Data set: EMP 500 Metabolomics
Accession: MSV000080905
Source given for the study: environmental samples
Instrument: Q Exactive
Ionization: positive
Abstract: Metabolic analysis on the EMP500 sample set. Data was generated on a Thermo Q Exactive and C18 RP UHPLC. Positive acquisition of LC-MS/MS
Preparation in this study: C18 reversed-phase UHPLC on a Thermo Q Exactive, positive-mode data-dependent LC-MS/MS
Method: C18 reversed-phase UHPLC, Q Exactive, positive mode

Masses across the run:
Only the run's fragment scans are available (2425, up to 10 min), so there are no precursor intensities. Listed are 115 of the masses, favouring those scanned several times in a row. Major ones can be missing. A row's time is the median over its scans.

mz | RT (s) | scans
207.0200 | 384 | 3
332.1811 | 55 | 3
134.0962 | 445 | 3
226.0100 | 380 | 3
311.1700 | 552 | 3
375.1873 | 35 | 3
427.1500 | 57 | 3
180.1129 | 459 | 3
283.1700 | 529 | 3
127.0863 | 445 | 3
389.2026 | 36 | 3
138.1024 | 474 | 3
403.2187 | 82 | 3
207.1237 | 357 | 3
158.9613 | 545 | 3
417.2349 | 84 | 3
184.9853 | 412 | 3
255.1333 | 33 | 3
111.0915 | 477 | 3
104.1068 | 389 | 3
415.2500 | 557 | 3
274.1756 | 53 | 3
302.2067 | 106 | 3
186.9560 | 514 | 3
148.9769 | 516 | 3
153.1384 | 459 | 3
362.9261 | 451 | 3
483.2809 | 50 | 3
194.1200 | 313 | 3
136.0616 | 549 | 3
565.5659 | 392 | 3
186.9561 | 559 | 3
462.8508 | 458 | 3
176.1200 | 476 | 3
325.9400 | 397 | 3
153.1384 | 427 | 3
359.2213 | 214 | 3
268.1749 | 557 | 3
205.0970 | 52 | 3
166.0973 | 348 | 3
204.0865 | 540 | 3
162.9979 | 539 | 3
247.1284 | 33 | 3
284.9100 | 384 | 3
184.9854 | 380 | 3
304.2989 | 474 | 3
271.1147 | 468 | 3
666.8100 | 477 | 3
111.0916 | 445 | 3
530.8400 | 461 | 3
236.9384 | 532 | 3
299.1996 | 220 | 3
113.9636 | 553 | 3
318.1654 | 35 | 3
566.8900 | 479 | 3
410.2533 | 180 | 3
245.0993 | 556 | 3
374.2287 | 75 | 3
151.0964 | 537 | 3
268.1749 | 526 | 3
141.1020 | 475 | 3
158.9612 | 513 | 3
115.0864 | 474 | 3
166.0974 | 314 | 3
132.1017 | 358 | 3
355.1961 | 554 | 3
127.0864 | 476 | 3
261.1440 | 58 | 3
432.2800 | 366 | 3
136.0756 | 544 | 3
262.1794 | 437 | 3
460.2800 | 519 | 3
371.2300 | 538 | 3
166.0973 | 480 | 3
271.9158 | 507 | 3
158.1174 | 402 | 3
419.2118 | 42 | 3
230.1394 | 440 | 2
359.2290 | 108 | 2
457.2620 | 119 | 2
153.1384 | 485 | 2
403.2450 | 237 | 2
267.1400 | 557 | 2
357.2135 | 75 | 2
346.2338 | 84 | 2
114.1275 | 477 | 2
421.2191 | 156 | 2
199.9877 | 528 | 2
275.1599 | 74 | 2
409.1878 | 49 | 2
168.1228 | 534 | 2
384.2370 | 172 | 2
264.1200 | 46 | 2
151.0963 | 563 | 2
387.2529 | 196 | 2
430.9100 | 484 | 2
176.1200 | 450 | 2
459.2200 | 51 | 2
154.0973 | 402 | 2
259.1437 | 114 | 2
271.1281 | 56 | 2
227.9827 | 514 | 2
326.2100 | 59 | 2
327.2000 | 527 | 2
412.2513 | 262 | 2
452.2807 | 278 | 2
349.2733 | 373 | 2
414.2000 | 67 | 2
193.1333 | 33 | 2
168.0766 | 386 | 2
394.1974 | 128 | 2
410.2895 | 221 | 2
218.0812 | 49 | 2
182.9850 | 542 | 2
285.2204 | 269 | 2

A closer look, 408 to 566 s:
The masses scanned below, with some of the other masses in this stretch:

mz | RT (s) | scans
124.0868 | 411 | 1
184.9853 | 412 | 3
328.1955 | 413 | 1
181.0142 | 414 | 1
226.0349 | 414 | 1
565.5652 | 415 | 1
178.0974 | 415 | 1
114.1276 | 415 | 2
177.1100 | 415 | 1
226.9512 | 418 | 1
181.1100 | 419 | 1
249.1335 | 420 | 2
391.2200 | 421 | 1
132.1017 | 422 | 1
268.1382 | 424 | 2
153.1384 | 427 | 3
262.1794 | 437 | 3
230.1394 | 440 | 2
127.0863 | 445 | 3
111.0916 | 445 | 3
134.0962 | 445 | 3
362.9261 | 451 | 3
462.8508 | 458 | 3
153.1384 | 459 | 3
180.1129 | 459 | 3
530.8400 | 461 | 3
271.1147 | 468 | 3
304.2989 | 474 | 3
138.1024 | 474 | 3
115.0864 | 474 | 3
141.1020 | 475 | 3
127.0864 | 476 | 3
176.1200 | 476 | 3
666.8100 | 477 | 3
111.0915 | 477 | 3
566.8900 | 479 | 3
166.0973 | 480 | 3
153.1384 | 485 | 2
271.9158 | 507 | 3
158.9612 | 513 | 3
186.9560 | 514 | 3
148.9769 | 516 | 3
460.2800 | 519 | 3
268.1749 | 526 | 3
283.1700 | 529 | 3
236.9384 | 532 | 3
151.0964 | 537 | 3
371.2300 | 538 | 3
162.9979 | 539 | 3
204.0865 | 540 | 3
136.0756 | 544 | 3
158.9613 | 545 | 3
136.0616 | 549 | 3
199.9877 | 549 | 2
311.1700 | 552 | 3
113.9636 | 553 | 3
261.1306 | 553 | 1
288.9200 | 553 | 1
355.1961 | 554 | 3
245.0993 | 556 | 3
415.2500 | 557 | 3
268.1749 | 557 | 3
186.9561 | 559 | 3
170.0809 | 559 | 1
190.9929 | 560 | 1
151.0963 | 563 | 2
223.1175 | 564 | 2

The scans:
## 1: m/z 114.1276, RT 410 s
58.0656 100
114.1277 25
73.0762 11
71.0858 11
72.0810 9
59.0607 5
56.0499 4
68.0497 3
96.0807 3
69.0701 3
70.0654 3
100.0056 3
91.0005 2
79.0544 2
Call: Likely formula C7H15N ([M+H]+, ion C7H16N+). Confidence 0.86.
Peak formulas, by exact mass:
- 56.0499 = C3H6N+ loss of C4H10
- 58.0656 = C3H8N+ loss of C4H8
- 71.0858 = C5H11+ loss of C2H5N
- 72.0810 = C4H10N+ loss of C3H6
- 114.1277 = C7H16N+ (precursor)

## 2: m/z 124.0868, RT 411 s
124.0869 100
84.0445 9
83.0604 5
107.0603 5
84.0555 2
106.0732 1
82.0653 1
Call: Ion formula C6H10N3+; adduct and structure open. Confidence 1.00. Class: Diazines.
Peak formulas, by exact mass:
- 82.0653 = C5H8N+ loss of CH2N2
- 83.0604 = C4H7N2+ loss of C2H3N
- 84.0555 = C3H6N3+ loss of C3H4
- 107.0603 = C6H7N2+ loss of NH3
- 124.0869 = C6H10N3+ (precursor)

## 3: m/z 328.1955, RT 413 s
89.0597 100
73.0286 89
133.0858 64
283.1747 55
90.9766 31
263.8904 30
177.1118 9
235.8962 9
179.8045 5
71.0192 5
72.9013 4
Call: Likely O=COCCOCCOCCOCCOCCOCCO (C13H26O8, [M+NH4]+). Confidence 0.73.
Structure candidates for C13H26O8 [M+NH4]+, most likely first:
- 73% O=COCCOCCOCCOCCOCCOCCO
- 27% something else
Peak formulas, by exact mass:
- 73.0286 = C3H5O2+
- 89.0597 = C4H9O2+ (piece *CCOCCO)
- 133.0858 = C6H13O3+ (piece *CCOCCOCCO)
- 177.1118 = C8H17O4+ (piece *CCOCCOCCOCCO)
- 283.1747 = C12H27O7+ loss of CH3NO

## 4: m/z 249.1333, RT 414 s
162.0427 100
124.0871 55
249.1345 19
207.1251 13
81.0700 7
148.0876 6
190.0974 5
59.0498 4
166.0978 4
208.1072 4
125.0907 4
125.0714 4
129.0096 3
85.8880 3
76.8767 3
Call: Ion formula probably C12H17N4O2+. This ion alone may not settle the call. Confidence 0.62.
Peak formulas, by exact mass:
- 59.0498 = C3H7O+
- 81.0700 = C6H9+
- 124.0871 = C6H10N3+
- 148.0876 = C8H10N3+
- 162.0427 = C8H6N2O2+•
- 166.0978 = C8H12N3O+ loss of C4H5NO
- 190.0974 = C10H12N3O+ loss of C2H5NO
- 208.1072 = C10H14N3O2+ loss of C2H3N
- 249.1345 = C12H17N4O2+ (precursor)

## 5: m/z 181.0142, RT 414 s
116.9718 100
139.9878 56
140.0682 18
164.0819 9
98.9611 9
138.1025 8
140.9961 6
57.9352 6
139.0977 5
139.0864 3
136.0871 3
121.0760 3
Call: Likely inorganic or metal-containing ion. Confidence 0.80.

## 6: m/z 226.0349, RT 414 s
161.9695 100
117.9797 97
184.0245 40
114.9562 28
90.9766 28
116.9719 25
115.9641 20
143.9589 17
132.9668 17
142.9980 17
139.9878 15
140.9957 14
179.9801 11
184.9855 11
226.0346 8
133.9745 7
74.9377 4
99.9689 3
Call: Likely inorganic or metal-containing ion. Confidence 0.80.

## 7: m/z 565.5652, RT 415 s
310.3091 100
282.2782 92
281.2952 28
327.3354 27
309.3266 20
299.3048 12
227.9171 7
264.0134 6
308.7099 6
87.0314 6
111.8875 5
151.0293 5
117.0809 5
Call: Likely N-[2-(hexadecanoylamino)ethyl]octadecanamide, CCCCCCCCCCCCCCCCCC(=O)NCCNC(=O)CCCCCCCCCCCCCCC or a close isomer (C36H72N2O2, [M+H]+). Confidence 0.73. Class: Fatty Acyls.
Peak formulas, by exact mass:
- 281.2952 = C18H37N2+
- 282.2782 = C18H36NO+
- 299.3048 = C18H39N2O+
- 309.3266 = C20H41N2+
- 310.3091 = C20H40NO+
- 327.3354 = C20H43N2O+

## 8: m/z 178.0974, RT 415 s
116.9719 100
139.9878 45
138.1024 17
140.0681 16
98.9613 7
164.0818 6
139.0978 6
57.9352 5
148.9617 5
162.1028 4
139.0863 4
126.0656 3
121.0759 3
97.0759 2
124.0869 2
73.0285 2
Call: Ion formula probably C9H12N3O+. This scan alone may not settle the call. Much of the strong signal is not assigned to this ion.

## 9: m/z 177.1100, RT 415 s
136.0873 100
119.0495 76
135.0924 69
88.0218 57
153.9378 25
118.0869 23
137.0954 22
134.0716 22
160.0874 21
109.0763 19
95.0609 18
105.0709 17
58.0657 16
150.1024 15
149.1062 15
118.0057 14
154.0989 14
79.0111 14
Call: Fragments with one fitting formula: 118.0869 C5H12NO2+, 109.0763 C6H9N2+, 95.0609 C5H7N2+, 58.0657 C3H8N+. No confident formula. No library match.

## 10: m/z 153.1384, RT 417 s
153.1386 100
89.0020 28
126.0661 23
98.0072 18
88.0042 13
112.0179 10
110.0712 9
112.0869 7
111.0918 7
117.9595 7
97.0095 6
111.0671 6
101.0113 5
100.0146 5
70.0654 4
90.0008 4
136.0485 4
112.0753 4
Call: Ion formula probably C9H17N2+. This scan alone may not settle the call.

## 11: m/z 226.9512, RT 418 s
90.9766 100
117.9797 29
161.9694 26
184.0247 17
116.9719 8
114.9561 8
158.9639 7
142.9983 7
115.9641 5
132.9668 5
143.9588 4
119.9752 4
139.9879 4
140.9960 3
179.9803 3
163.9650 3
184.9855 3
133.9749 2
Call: Likely salt cluster ion. Confidence 0.80.

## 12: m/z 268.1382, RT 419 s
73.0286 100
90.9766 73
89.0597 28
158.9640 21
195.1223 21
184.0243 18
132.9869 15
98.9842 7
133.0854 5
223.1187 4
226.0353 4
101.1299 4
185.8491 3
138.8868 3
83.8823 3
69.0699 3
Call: Likely formula C10H18O7 ([M+NH4]+, ion C10H22NO7+). This scan alone may not settle the call. Confidence 0.89.
Structure candidates for C10H18O7 [M+NH4]+, most likely first:
- 40% 2-[2-[2-(2-formyloxyethoxy)ethoxy]ethoxy]ethyl formate, O=COCCOCCOCCOCCOC=O
- 5% O=CC(=O)OCCOCCOCCOCCO (in silico)
- 55% something else
Peak formulas, by exact mass:
- 73.0286 = C3H5O2+
- 89.0597 = C4H9O2+
- 133.0854 = C6H13O3+
- 195.1223 = C8H19O5+ loss of C2H3NO2

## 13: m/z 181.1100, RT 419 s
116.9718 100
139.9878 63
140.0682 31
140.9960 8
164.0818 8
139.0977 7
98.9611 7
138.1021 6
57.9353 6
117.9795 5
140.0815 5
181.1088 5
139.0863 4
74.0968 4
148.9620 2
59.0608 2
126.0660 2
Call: Fragments with one fitting formula: 140.0815 C6H10N3O+, 139.0977 C6H11N4+. No confident formula. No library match.

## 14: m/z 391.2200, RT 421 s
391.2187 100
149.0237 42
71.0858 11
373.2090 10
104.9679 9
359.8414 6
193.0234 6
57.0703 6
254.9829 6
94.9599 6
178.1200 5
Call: Tentatively O=C(O)CCCCCCC1C(=O)NC(=O)N1CCC(O)C1CCCCC1 (C19H32N2O5, [M+Na]+). Confidence 0.55.
Structure candidates for C19H32N2O5 [M+Na]+, most likely first:
- 55% O=C(O)CCCCCCC1C(=O)NC(=O)N1CCC(O)C1CCCCC1
- 18% O=C(O)CCCCCCc1c(O)[nH]c(=O)n1CCC(O)C1CCCCC1
- 27% something else
Peak formulas, by exact mass:
- 57.0703 = C4H9+
- 71.0858 = C5H11+
- 149.0237 = C8H5O3+
- 178.1200 = C9H17NNaO+
- 373.2090 = C19H30N2NaO4+ loss of H2O
- 391.2187 = C19H32N2NaO5+ (precursor)

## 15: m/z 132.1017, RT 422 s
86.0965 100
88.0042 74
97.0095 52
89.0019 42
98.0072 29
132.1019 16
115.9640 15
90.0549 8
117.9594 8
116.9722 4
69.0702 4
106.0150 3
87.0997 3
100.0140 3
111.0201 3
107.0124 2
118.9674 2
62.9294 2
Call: Tentatively Leucine, CC(C)CC(N)C(=O)O or a related isomer (C6H13NO2, [M+H]+). Much of the strong signal is not assigned to this ion.

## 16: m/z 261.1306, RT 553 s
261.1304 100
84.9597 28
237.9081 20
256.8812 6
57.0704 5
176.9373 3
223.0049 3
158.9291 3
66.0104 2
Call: Ion formula C10H22NaO6+; adduct and structure open. This ion alone may not settle the call.

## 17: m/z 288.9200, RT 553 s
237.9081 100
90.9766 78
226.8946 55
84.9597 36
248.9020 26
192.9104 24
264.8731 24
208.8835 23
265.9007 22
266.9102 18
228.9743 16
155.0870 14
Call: Likely inorganic or metal-containing ion. Confidence 0.80.

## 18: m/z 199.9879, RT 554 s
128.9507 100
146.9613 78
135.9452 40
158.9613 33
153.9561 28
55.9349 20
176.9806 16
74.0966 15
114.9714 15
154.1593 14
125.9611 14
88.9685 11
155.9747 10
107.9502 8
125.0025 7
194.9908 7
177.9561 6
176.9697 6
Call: Likely inorganic or metal-containing ion. Confidence 0.80.

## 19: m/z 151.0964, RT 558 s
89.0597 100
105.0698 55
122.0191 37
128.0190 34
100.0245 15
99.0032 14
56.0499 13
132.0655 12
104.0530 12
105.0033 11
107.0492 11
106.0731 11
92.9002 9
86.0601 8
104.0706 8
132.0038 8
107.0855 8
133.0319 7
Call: Tentatively Triethylene glycol, OCCOCCOCCO or a related isomer (C6H14O4, [M+H]+). Much of the strong signal is not assigned to this ion.

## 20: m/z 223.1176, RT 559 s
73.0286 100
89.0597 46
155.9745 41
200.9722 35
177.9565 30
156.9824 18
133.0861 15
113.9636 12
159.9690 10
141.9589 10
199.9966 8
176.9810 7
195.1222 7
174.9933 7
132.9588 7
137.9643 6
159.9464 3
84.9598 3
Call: Tentatively 2-[2-[2-(2-hydroxyethoxy)ethoxy]ethoxy]ethyl formate, O=COCCOCCOCCOCCO or a related isomer (C9H18O6, [M+H]+). Confidence 0.52. Class: Carboxylic acids and derivatives.
Structure candidates for C9H18O6 [M+H]+, most likely first:
- 45% 2-[2-[2-(2-hydroxyethoxy)ethoxy]ethoxy]ethyl formate, O=COCCOCCOCCOCCO
- 55% something else
Peak formulas, by exact mass:
- 73.0286 = C3H5O2+
- 89.0597 = C4H9O2+
- 133.0861 = C6H13O3+ loss of C3H6O3
- 195.1222 = C8H19O5+ loss of CO

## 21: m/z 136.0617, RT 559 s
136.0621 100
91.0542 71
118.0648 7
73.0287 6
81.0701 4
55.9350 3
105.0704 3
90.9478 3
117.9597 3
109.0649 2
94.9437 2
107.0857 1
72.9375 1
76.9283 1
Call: Ion formula probably C5H6N5+.

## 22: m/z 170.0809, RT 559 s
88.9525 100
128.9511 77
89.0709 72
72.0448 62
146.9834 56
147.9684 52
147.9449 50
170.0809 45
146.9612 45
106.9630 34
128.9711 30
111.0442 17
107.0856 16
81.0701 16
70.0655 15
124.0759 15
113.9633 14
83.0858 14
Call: Ion formula probably C8H12NO3+. Much of the strong signal is not assigned to this ion.

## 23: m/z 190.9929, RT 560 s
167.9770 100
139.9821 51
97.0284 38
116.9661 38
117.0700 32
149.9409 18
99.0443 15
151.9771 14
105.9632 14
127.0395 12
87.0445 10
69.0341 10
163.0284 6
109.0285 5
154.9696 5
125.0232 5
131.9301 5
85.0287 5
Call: Likely inorganic or metal-containing ion. This scan alone may not settle the call. Confidence 0.78.

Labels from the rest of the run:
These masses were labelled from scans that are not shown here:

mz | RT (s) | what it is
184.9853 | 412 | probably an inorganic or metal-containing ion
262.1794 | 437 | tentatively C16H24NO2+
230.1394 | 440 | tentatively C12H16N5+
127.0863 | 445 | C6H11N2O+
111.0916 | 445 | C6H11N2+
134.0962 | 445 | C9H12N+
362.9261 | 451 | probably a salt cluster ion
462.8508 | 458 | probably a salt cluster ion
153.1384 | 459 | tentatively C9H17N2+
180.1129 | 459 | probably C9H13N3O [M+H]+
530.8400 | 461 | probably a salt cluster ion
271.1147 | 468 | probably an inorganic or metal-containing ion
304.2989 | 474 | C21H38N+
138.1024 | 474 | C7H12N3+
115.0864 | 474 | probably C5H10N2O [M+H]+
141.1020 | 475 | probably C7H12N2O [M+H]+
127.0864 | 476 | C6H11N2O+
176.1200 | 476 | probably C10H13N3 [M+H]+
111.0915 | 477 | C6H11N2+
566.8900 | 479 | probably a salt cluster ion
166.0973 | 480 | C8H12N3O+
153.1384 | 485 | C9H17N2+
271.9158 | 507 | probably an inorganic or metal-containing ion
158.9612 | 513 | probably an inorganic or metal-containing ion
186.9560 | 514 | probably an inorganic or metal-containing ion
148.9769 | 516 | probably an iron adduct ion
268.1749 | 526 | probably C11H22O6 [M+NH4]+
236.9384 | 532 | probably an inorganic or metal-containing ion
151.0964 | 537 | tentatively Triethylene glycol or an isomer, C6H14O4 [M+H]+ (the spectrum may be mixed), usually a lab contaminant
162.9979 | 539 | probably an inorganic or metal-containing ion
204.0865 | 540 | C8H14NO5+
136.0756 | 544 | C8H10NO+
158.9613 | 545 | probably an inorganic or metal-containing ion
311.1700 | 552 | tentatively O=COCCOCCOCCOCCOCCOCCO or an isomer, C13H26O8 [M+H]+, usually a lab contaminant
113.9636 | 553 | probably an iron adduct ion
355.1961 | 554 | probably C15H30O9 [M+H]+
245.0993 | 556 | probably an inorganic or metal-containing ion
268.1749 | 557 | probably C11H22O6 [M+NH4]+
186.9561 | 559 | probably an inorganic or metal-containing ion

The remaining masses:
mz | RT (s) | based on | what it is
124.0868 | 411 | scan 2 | C6H10N3+
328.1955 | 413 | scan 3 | likely O=COCCOCCOCCOCCOCCOCCO, C13H26O8 [M+NH4]+, usually a lab contaminant
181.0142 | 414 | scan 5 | probably an inorganic or metal-containing ion
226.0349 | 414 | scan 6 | probably an inorganic or metal-containing ion
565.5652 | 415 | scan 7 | likely N-[2-(hexadecanoylamino)ethyl]octadecanamide or an isomer, C36H72N2O2 [M+H]+, usually a lab contaminant
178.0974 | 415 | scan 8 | tentatively C9H12N3O+ (the spectrum may be mixed)
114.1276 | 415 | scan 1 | probably C7H15N [M+H]+
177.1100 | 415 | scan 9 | no label
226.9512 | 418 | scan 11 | probably a salt cluster ion
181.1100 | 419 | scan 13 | no label
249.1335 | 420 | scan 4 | tentatively C12H17N4O2+
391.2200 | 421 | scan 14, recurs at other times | tentatively O=C(O)CCCCCCC1C(=O)NC(=O)N1CCC(O)C1CCCCC1, C19H32N2O5 [M+Na]+ (perhaps background, or a peak's tail)
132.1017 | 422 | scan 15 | tentatively Leucine or an isomer, C6H13NO2 [M+H]+ (the spectrum may be mixed)
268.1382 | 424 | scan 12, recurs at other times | probably C10H18O7 [M+NH4]+ (perhaps background, or a peak's tail)
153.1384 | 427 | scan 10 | tentatively C9H17N2+
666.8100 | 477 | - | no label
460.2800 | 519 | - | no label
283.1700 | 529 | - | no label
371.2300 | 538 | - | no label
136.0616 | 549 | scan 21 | tentatively C5H6N5+
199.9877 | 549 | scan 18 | probably an inorganic or metal-containing ion
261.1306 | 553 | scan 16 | probably C10H22NaO6+
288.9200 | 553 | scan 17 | probably an inorganic or metal-containing ion
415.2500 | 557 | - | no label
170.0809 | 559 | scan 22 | tentatively C8H12NO3+ (the spectrum may be mixed)
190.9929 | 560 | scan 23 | probably an inorganic or metal-containing ion
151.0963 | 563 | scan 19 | tentatively Triethylene glycol or an isomer, C6H14O4 [M+H]+ (the spectrum may be mixed), usually a lab contaminant
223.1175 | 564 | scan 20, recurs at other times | tentatively 2-[2-[2-(2-hydroxyethoxy)ethoxy]ethoxy]ethyl formate or an isomer, C9H18O6 [M+H]+, usually a lab contaminant (perhaps background, or a peak's tail)